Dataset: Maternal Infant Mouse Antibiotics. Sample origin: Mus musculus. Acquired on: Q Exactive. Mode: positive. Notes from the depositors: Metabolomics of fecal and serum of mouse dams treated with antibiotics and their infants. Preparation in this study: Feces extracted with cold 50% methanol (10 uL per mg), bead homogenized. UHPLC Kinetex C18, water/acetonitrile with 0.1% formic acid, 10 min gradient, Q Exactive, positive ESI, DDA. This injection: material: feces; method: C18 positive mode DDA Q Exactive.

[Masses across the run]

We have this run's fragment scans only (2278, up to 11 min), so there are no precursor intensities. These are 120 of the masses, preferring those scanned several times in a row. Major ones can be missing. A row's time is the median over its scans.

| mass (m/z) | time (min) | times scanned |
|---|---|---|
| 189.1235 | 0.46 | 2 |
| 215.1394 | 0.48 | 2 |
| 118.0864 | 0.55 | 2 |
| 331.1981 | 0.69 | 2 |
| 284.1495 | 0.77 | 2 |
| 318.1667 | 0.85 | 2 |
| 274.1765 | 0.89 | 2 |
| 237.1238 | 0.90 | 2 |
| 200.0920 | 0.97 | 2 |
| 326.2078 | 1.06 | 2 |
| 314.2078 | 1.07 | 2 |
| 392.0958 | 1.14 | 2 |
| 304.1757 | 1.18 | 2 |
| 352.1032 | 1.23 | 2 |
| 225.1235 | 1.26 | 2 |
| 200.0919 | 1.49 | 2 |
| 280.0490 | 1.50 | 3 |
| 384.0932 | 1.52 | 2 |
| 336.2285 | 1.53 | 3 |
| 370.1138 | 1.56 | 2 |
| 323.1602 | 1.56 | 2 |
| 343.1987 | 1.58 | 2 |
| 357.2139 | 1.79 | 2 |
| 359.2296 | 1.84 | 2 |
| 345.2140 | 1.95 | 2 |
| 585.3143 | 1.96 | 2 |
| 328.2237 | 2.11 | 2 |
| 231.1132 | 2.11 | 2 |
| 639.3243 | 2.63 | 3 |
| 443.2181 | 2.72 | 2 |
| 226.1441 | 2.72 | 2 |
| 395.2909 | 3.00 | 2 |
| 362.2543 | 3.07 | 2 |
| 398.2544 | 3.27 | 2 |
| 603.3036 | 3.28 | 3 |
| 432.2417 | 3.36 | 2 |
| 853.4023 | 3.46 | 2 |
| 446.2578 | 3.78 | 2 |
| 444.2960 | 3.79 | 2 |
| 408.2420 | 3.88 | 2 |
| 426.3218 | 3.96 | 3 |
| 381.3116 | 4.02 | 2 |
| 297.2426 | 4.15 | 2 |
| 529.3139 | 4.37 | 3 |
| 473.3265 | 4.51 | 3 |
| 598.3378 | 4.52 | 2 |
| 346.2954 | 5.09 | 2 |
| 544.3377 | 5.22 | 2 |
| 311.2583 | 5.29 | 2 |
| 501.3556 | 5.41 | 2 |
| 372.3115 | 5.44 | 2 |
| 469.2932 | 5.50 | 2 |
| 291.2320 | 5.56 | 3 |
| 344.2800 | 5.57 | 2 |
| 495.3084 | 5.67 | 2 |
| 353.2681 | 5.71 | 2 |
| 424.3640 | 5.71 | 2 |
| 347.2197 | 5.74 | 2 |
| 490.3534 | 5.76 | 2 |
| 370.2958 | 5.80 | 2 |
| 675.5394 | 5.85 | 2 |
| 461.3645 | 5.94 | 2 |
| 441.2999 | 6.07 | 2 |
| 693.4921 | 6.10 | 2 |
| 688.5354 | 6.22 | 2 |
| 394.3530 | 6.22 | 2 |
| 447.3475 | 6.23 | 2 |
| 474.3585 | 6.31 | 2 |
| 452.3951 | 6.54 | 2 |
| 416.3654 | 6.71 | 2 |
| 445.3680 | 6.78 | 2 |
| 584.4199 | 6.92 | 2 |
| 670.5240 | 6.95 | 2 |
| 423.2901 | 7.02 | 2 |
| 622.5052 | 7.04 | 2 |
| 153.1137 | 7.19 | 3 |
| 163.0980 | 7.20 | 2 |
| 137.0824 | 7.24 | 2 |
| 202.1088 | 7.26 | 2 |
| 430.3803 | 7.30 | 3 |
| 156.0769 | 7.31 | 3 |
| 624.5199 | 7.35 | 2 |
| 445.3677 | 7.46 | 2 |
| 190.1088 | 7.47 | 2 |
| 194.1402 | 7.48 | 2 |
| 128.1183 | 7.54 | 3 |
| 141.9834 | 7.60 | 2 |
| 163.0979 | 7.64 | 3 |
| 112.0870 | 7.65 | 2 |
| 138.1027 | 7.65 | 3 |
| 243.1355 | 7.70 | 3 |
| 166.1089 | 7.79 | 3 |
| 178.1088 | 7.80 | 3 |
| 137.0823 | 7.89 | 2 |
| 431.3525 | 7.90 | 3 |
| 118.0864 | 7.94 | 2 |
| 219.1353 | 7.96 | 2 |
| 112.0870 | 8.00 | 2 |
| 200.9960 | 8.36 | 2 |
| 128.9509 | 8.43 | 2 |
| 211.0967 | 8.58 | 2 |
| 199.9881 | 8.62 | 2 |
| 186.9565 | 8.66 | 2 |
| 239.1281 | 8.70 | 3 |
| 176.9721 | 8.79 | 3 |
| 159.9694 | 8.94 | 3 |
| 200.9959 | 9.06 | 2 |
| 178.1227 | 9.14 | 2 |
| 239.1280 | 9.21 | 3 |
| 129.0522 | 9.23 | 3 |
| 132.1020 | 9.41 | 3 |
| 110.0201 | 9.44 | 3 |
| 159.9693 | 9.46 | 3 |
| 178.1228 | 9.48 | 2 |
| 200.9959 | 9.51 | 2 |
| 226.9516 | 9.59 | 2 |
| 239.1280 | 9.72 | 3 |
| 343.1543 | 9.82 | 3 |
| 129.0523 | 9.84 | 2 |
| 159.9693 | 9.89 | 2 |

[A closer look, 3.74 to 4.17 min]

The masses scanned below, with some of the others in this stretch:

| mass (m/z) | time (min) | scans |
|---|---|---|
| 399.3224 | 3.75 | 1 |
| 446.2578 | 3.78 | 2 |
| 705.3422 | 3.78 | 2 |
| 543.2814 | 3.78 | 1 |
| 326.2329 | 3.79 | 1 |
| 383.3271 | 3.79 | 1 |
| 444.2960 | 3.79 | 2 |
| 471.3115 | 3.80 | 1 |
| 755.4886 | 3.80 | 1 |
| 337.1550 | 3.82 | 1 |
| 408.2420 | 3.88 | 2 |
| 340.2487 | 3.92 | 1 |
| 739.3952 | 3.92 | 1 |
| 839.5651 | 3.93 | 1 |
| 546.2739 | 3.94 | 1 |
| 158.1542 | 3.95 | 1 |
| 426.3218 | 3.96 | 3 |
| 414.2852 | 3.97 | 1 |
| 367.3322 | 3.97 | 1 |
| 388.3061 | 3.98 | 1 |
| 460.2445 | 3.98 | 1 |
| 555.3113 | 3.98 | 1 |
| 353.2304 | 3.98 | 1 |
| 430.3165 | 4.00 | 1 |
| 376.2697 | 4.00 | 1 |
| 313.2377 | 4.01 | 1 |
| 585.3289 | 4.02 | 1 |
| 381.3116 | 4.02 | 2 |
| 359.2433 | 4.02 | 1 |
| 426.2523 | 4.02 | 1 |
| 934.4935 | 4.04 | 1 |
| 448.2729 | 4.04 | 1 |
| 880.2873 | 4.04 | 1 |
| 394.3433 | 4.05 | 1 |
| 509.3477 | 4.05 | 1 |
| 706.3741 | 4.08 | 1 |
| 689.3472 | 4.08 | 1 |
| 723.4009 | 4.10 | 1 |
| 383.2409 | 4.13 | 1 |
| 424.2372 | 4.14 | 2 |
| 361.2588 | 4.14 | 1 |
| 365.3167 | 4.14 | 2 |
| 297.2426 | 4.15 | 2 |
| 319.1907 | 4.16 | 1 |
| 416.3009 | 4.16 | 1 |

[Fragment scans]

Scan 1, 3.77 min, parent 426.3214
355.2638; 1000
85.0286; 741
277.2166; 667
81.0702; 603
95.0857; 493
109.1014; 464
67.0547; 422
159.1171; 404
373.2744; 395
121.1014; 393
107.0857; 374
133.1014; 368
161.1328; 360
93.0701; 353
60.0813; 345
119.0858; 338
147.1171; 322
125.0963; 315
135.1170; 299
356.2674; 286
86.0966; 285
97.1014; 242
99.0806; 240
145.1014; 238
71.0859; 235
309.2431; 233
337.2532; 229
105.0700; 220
acylcarnitine; CAR 17:2;O; C24H43NO5; [M+H]+.
Fragment ions: 60.0813 C3H10N+; 67.0547 C5H7+; 71.0859 C5H11+; 81.0702 C6H9+; 85.0286 C4H5O2+; 86.0966 C5H12N+; 93.0701 C7H9+; 95.0857 C7H11+; 97.1014 C7H13+; 99.0806 C6H11O+; 105.0700 C8H9+; 107.0857 C8H11+; 109.1014 C8H13+; 119.0858 C9H11+; 125.0963 C8H13O+; 133.1014 C10H13+; 135.1170 C10H15+; 145.1014 C11H13+; 147.1171 C11H15+; 159.1171 C12H15+; 161.1328 C12H17+; 277.2166 C18H29O2+; 309.2431 C19H33O3+; 337.2532 C24H33O+; 355.2638 C24H35O2+; 373.2744 C24H37O3+ loss of 2 H2O + NH3

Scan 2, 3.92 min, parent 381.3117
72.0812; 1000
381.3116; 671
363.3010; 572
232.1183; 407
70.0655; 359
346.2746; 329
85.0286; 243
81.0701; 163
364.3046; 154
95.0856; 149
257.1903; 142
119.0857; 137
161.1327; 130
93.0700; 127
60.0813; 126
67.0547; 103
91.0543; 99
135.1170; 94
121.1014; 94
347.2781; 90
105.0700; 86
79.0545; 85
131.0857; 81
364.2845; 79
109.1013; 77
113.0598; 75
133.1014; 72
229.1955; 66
The ion is C22H41N2O3+. Confidence 0.91.
Fragment ions: 60.0813 C3H10N+; 67.0547 C5H7+; 70.0655 C4H8N+; 72.0812 C4H10N+; 79.0545 C6H7+; 81.0701 C6H9+; 85.0286 C4H5O2+; 91.0543 C7H7+; 93.0700 C7H9+; 95.0856 C7H11+; 105.0700 C8H9+; 109.1013 C8H13+; 113.0598 C6H9O2+; 119.0857 C9H11+; 131.0857 C10H11+; 133.1014 C10H13+; 135.1170 C10H15+; 161.1327 C12H17+; 346.2746 C22H36NO2+ loss of H2O + NH3; 363.3010 C22H39N2O2+ loss of H2O; 364.2845 C22H38NO3+ loss of NH3; 381.3116 C22H41N2O3+ (precursor)

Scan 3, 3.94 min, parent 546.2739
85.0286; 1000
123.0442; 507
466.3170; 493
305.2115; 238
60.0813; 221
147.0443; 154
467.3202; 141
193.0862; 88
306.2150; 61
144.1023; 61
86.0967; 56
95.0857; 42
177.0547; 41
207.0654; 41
C26H44NO9S+; most likely C26H43NO9S as [M+H]+. No structure assigned. Confidence 0.94.
Fragment ions: 60.0813 C3H10N+; 85.0286 C4H5O2+; 86.0967 C5H12N+; 95.0857 C7H11+; 123.0442 C7H7O2+; 144.1023 C7H14NO2+; 147.0443 C9H7O2+; 177.0547 C10H9O3+; 193.0862 C11H13O3+; 207.0654 C11H11O4+; 305.2115 C19H29O3+; 466.3170 C26H44NO6+ loss of SO3
Possible structures for C26H43NO9S [M+H]+ (probability): C[N+](C)(C)CC(CC(=O)[O-])OC(=O)CCCCCCCCCCCCc1cc(O)cc(OS(=O)(=O)O)c1 (in silico) (0.22); other (0.78)

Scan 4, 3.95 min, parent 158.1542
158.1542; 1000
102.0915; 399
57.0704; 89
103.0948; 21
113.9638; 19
C9H20NO+; most likely C9H19NO as [M+H]+. No structure assigned. Confidence 0.98.
Fragment ions: 57.0704 C4H9+; 102.0915 C5H12NO+ loss of C4H8; 158.1542 C9H20NO+ (precursor)

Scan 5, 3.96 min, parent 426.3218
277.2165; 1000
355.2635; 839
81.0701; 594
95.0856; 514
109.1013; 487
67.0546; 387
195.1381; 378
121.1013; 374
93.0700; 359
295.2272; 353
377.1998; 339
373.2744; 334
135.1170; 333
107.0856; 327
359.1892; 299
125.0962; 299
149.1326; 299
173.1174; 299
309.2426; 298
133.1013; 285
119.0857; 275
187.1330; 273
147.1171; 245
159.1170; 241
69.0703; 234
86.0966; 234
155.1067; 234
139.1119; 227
The ion is C24H44NO5+. Confidence 0.99.
Fragment ions: 67.0546 C5H7+; 69.0703 C5H9+; 81.0701 C6H9+; 93.0700 C7H9+; 95.0856 C7H11+; 107.0856 C8H11+; 109.1013 C8H13+; 119.0857 C9H11+; 125.0962 C8H13O+; 133.1013 C10H13+; 135.1170 C10H15+; 139.1119 C9H15O+; 147.1171 C11H15+; 149.1326 C11H17+; 155.1067 C9H15O2+; 159.1170 C12H15+; 173.1174 C9H17O3+; 187.1330 C10H19O3+; 195.1381 C12H19O2+; 277.2165 C18H29O2+; 295.2272 C18H31O3+; 309.2426 C19H33O3+; 355.2635 C24H35O2+; 373.2744 C24H37O3+ loss of 2 H2O + NH3

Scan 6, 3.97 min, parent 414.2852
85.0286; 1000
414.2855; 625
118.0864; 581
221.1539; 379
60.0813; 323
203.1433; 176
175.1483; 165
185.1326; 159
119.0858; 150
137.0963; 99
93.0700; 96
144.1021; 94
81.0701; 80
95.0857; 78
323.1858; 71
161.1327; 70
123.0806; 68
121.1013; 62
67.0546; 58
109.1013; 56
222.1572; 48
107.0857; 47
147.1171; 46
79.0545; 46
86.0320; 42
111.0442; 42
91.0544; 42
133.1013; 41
CAR 15:2;O2, C22H39NO6, [M+H]+; acylcarnitine by its class-specific fragments.
Fragment ions: 60.0813 C3H10N+; 67.0546 C5H7+; 79.0545 C6H7+; 81.0701 C6H9+; 85.0286 C4H5O2+; 91.0544 C7H7+; 93.0700 C7H9+; 95.0857 C7H11+; 107.0857 C8H11+; 109.1013 C8H13+; 111.0442 C6H7O2+; 118.0864 C5H12NO2+; 119.0858 C9H11+; 123.0806 C8H11O+; 133.1013 C10H13+; 137.0963 C9H13O+; 144.1021 C7H14NO2+; 147.1171 C11H15+; 161.1327 C12H17+; 175.1483 C13H19+; 185.1326 C14H17+; 203.1433 C14H19O+; 221.1539 C14H21O2+; 414.2855 C22H40NO6+ (precursor)

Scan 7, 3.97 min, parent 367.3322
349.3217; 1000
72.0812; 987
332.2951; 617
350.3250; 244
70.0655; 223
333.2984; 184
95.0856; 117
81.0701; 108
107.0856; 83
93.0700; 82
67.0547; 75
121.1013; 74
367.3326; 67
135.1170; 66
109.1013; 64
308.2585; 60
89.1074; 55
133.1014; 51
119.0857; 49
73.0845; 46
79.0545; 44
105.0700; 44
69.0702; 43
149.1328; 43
The ion is C22H43N2O2+. Confidence 0.99.
Fragment ions: 67.0547 C5H7+; 69.0702 C5H9+; 70.0655 C4H8N+; 72.0812 C4H10N+; 79.0545 C6H7+; 81.0701 C6H9+; 89.1074 C4H13N2+; 93.0700 C7H9+; 95.0856 C7H11+; 105.0700 C8H9+; 107.0856 C8H11+; 109.1013 C8H13+; 119.0857 C9H11+; 133.1014 C10H13+; 135.1170 C10H15+; 149.1328 C11H17+; 308.2585 C19H34NO2+ loss of C3H9N; 332.2951 C22H38NO+ loss of H2O + NH3; 349.3217 C22H41N2O+ loss of H2O; 367.3326 C22H43N2O2+ (precursor)

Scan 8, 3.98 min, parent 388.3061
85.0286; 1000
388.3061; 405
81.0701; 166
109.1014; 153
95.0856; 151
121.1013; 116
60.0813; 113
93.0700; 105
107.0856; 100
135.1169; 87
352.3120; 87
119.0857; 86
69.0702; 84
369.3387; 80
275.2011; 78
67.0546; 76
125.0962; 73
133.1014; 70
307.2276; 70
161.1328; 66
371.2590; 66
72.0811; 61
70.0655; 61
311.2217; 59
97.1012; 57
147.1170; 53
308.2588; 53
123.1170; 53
[M+H]+ of CAR 14:0;O, C21H41NO5 (rule-based lipid annotation). Only the carbons, unsaturation and extra oxygens of the chain are known.
Fragment ions: 60.0813 C3H10N+; 67.0546 C5H7+; 69.0702 C5H9+; 70.0655 C4H8N+; 72.0811 C4H10N+; 81.0701 C6H9+; 85.0286 C4H5O2+; 93.0700 C7H9+; 95.0856 C7H11+; 97.1012 C7H13+; 107.0856 C8H11+; 109.1014 C8H13+; 119.0857 C9H11+; 123.1170 C9H15+; 125.0962 C8H13O+; 133.1014 C10H13+; 135.1169 C10H15+; 147.1170 C11H15+; 161.1328 C12H17+; 275.2011 C18H27O2+; 307.2276 C19H31O3+; 308.2588 C19H34NO2+; 311.2217 C18H31O4+; 388.3061 C21H42NO5+ (precursor)

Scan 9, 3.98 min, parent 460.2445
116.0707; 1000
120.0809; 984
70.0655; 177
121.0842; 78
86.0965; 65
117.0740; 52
The ion is C24H34N3O6+. Confidence 0.97. Likely class: Carboxylic acids and derivatives.
Fragment ions: 70.0655 C4H8N+; 86.0965 C5H12N+; 116.0707 C5H10NO2+; 120.0809 C8H10N+

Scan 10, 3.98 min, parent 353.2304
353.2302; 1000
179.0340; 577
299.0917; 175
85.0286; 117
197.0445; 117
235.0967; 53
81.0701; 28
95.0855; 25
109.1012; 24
Best ion formula, uncertain: C18H34NaO5+.

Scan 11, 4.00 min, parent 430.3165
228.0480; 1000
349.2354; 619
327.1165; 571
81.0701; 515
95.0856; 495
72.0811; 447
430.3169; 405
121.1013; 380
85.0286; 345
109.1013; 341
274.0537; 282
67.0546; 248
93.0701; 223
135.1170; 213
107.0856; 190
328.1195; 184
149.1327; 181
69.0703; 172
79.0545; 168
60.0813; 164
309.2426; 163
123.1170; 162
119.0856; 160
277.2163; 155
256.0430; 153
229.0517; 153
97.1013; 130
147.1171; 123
C23H44NO6+; most likely C23H43NO6 as [M+H]+. No structure assigned. Confidence 0.84. Likely class: Fatty Acyls. A better scan would help confirm this.
Fragment ions: 60.0813 C3H10N+; 67.0546 C5H7+; 69.0703 C5H9+; 72.0811 C4H10N+; 79.0545 C6H7+; 81.0701 C6H9+; 85.0286 C4H5O2+; 93.0701 C7H9+; 95.0856 C7H11+; 97.1013 C7H13+; 107.0856 C8H11+; 109.1013 C8H13+; 119.0856 C9H11+; 123.1170 C9H15+; 135.1170 C10H15+; 147.1171 C11H15+; 149.1327 C11H17+; 309.2426 C19H33O3+; 430.3169 C23H44NO6+ (precursor)

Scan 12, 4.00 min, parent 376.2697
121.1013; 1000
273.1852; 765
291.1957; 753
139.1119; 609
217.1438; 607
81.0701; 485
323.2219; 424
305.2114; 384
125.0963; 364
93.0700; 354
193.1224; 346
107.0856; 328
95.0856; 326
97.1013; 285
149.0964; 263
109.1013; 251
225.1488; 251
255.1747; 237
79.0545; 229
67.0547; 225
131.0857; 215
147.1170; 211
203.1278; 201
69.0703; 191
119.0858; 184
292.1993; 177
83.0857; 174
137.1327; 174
C19H38NO6+; most likely C19H34O6 as [M+NH4]+. No structure assigned. Confidence 0.96.
Fragment ions: 67.0547 C5H7+; 69.0703 C5H9+; 79.0545 C6H7+; 81.0701 C6H9+; 83.0857 C6H11+; 93.0700 C7H9+; 95.0856 C7H11+; 97.1013 C7H13+; 107.0856 C8H11+; 109.1013 C8H13+; 119.0858 C9H11+; 125.0963 C8H13O+; 131.0857 C10H11+; 137.1327 C10H17+; 139.1119 C9H15O+; 147.1170 C11H15+; 149.0964 C10H13O+; 193.1224 C12H17O2+; 203.1278 C10H19O4+; 217.1438 C11H21O4+; 273.1852 C18H25O2+; 291.1957 C18H27O3+; 305.2114 C19H29O3+; 323.2219 C19H31O4+ loss of 2 H2O + NH3

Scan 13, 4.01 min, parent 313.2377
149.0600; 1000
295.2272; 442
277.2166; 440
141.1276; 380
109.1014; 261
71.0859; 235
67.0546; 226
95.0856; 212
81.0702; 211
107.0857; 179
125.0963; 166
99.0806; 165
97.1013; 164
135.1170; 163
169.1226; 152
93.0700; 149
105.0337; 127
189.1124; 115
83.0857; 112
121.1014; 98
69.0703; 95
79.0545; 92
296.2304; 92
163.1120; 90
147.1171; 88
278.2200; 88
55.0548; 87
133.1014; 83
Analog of FA 18:1;O2; mass difference -2.0157, -H2. That gives C18H32O4 ([M+H]+). The formula is firmer than the structure.
Fragment ions: 55.0548 C4H7+; 67.0546 C5H7+; 69.0703 C5H9+; 71.0859 C5H11+; 79.0545 C6H7+; 81.0702 C6H9+; 83.0857 C6H11+; 93.0700 C7H9+; 95.0856 C7H11+; 97.1013 C7H13+; 99.0806 C6H11O+; 105.0337 C7H5O+; 107.0857 C8H11+; 109.1014 C8H13+; 133.1014 C10H13+; 135.1170 C10H15+; 147.1171 C11H15+; 149.0600 C9H9O2+; 163.1120 C11H15O+; 277.2166 C18H29O2+ loss of 2 H2O

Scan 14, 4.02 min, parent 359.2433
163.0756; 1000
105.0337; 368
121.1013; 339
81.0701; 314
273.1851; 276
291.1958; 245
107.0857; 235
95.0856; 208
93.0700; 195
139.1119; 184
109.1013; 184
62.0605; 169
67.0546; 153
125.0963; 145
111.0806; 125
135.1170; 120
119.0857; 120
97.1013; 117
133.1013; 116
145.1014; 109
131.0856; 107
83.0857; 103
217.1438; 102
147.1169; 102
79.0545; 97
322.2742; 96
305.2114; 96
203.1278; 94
Comes out with scan 12, and the two masses fit one molecule, C19H34O6, as [M+NH4]+ there and [M+H]+ here. So this ion is probably C19H35O6+.
Fragment ions: 67.0546 C5H7+; 79.0545 C6H7+; 81.0701 C6H9+; 83.0857 C6H11+; 93.0700 C7H9+; 95.0856 C7H11+; 97.1013 C7H13+; 105.0337 C7H5O+; 107.0857 C8H11+; 109.1013 C8H13+; 111.0806 C7H11O+; 119.0857 C9H11+; 125.0963 C8H13O+; 131.0856 C10H11+; 133.1013 C10H13+; 135.1170 C10H15+; 139.1119 C9H15O+; 145.1014 C11H13+; 147.1169 C11H15+; 163.0756 C10H11O2+; 203.1278 C10H19O4+; 217.1438 C11H21O4+; 273.1851 C18H25O2+; 291.1958 C18H27O3+; 305.2114 C19H29O3+ loss of 3 H2O

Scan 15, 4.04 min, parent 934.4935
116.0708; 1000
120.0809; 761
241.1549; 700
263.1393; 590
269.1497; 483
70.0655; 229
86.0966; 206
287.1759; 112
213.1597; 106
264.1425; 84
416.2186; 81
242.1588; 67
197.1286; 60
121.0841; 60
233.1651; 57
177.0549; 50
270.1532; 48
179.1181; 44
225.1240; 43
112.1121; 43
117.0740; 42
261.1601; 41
Fragments with one fitting formula: 120.0809 C8H10N+, 116.0708 C5H10NO2+, 86.0966 C5H12N+, 70.0655 C4H8N+. Often a marker: 120.0809 (phenylalanine immonium), 86.0966 (leucine or isoleucine immonium), 70.0655 (proline immonium); isomers are possible. Formula: undetermined. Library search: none.

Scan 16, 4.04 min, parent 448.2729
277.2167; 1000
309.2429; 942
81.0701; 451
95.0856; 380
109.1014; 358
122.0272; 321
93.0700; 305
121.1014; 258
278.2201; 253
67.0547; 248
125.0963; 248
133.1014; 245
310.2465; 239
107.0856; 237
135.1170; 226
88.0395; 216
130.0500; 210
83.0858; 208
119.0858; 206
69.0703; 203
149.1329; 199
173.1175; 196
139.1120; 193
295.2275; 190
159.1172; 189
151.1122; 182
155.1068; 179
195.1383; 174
Tentative formulas, best first: C22H42NO6S+, score 0.81. The first would be C22H41NO6S as [M+H]+. Assuming C22H42NO6S+: peaks explained: 309.2429 C19H33O3+, 295.2275 C18H31O3+, 277.2167 C18H29O2+, 195.1383 C12H19O2+, 173.1175 C9H17O3+, 159.1172 C12H15+, 155.1068 C9H15O2+, 151.1122 C10H15O+, 149.1329 C11H17+, 139.1120 C9H15O+, 135.1170 C10H15+, 133.1014 C10H13+, 130.0500 C5H8NO3+, 125.0963 C8H13O+, 122.0272 C3H8NO2S+, 119.0858 C9H11+, 109.1014 C8H13+, 107.0856 C8H11+, 95.0856 C7H11+, 93.0700 C7H9+, 88.0395 C3H6NO2+, 83.0858 C6H11+, 81.0701 C6H9+, 69.0703 C5H9+, 67.0547 C5H7+. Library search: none.

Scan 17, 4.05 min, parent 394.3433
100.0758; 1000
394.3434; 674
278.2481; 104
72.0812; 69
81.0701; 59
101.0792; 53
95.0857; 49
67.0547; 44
C23H44N3O2+; most likely C23H43N3O2 as [M+H]+. No structure assigned. Confidence 0.92.
Fragment ions: 67.0547 C5H7+; 72.0812 C4H10N+; 81.0701 C6H9+; 95.0857 C7H11+; 100.0758 C5H10NO+; 278.2481 C18H32NO+; 394.3434 C23H44N3O2+ (precursor)
Possible structures for C23H43N3O2 [M+H]+ (probability): CCCCCC=CCC=CCCCC(=O)NCCCCNCCCNC(C)=O (in silico) (0.15); other (0.85)

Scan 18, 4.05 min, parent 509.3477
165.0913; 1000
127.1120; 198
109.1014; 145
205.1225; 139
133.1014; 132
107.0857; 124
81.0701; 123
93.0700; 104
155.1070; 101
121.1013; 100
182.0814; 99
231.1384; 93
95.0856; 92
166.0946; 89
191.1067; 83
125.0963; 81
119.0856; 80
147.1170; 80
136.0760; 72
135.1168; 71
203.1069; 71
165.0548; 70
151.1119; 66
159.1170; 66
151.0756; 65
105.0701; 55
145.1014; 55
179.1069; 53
C29H49O7+; most likely C29H48O7 as [M+H]+. No structure assigned. Confidence 0.97. Likely class: Prenol lipids.
Fragment ions: 81.0701 C6H9+; 93.0700 C7H9+; 95.0856 C7H11+; 105.0701 C8H9+; 107.0857 C8H11+; 109.1014 C8H13+; 119.0856 C9H11+; 125.0963 C8H13O+; 127.1120 C8H15O+; 133.1014 C10H13+; 135.1168 C10H15+; 145.1014 C11H13+; 147.1170 C11H15+; 151.0756 C9H11O2+; 151.1119 C10H15O+; 155.1070 C9H15O2+; 159.1170 C12H15+; 165.0548 C9H9O3+; 165.0913 C10H13O2+; 179.1069 C11H15O2+; 191.1067 C12H15O2+; 203.1069 C13H15O2+; 205.1225 C13H17O2+; 231.1384 C15H19O2+

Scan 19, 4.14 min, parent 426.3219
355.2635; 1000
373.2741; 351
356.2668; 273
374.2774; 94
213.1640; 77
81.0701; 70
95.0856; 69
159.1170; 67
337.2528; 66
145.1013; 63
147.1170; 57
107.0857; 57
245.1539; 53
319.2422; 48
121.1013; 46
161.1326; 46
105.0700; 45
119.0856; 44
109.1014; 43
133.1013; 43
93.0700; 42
Putatively cholic acid (C24H40O5, [M+NH4]+): CC(CCC(=O)O)C1CCC2C3C(O)CC4CC(O)CCC4(C)C3CC(O)C12C. Belongs to Steroids and steroid derivatives.
Fragment ions: 81.0701 C6H9+; 93.0700 C7H9+; 95.0856 C7H11+; 105.0700 C8H9+; 107.0857 C8H11+; 119.0856 C9H11+; 133.1013 C10H13+; 145.1013 C11H13+; 147.1170 C11H15+; 159.1170 C12H15+; 161.1326 C12H17+; 213.1640 C16H21+; 337.2528 C24H33O+; 355.2635 C24H35O2+; 373.2741 C24H37O3+ loss of 2 H2O + NH3

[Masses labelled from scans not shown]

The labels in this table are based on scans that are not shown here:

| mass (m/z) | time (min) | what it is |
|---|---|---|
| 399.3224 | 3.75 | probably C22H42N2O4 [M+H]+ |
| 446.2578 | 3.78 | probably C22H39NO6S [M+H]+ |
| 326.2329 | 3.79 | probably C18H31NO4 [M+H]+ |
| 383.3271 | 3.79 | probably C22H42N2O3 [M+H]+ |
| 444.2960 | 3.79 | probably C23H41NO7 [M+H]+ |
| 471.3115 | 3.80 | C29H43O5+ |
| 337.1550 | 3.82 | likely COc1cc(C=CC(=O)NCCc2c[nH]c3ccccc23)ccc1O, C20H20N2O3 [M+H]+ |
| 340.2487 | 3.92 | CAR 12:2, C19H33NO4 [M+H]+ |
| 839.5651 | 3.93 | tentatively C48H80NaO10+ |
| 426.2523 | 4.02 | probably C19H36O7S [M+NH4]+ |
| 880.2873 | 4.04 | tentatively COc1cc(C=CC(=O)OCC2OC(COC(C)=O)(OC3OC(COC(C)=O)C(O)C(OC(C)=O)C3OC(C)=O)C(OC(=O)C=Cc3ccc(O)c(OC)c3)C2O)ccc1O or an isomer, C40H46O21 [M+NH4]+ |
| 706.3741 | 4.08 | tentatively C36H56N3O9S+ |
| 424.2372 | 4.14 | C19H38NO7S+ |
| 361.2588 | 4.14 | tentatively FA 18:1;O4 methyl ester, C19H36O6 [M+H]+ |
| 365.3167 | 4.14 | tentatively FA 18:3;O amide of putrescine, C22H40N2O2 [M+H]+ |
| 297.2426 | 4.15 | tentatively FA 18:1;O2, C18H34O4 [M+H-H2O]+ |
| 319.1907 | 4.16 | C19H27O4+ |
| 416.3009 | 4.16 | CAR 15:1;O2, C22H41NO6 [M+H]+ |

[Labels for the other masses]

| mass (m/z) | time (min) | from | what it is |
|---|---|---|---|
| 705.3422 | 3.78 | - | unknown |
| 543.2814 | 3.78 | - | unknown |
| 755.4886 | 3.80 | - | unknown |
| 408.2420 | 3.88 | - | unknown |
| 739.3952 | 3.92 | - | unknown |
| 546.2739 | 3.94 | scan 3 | probably C26H43NO9S [M+H]+ |
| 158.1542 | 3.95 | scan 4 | probably C9H19NO [M+H]+ |
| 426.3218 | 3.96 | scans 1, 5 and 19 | CAR 17:2;O, C24H43NO5 [M+H]+ |
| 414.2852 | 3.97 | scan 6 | CAR 15:2;O2, C22H39NO6 [M+H]+ |
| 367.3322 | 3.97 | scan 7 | C22H43N2O2+ |
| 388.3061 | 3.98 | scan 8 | CAR 14:0;O, C21H41NO5 [M+H]+ |
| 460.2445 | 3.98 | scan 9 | C24H34N3O6+ |
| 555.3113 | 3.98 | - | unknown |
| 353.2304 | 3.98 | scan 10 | tentatively C18H34NaO5+ |
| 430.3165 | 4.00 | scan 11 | probably C23H43NO6 [M+H]+ |
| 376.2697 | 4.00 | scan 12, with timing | probably [M+NH4]+ of the molecule that gives 359.2433 (C19H34O6) |
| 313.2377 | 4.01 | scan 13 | probably C18H32O4 [M+H]+ |
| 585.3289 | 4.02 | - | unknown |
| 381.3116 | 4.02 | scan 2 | C22H41N2O3+ |
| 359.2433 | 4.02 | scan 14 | probably C19H34O6 [M+H]+ |
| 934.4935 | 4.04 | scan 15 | unknown |
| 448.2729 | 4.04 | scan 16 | unknown |
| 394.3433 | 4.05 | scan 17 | probably C23H43N3O2 [M+H]+ |
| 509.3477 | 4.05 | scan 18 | probably C29H48O7 [M+H]+ |
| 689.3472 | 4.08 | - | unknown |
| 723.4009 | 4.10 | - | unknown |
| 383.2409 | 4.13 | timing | probably [M+Na]+ of the molecule that gives 361.2588 (tentatively FA 18:1;O4 methyl ester) |

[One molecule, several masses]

- At 4.02 min, 2 masses probably come from one molecule, C19H34O6: 359.2433 [M+H]+ and 376.2697 [M+NH4]+.
- At 4.14 min, 2 masses probably come from one molecule, tentatively FA 18:1;O4 methyl ester (C19H36O6): 361.2588 [M+H]+ and 383.2409 [M+Na]+.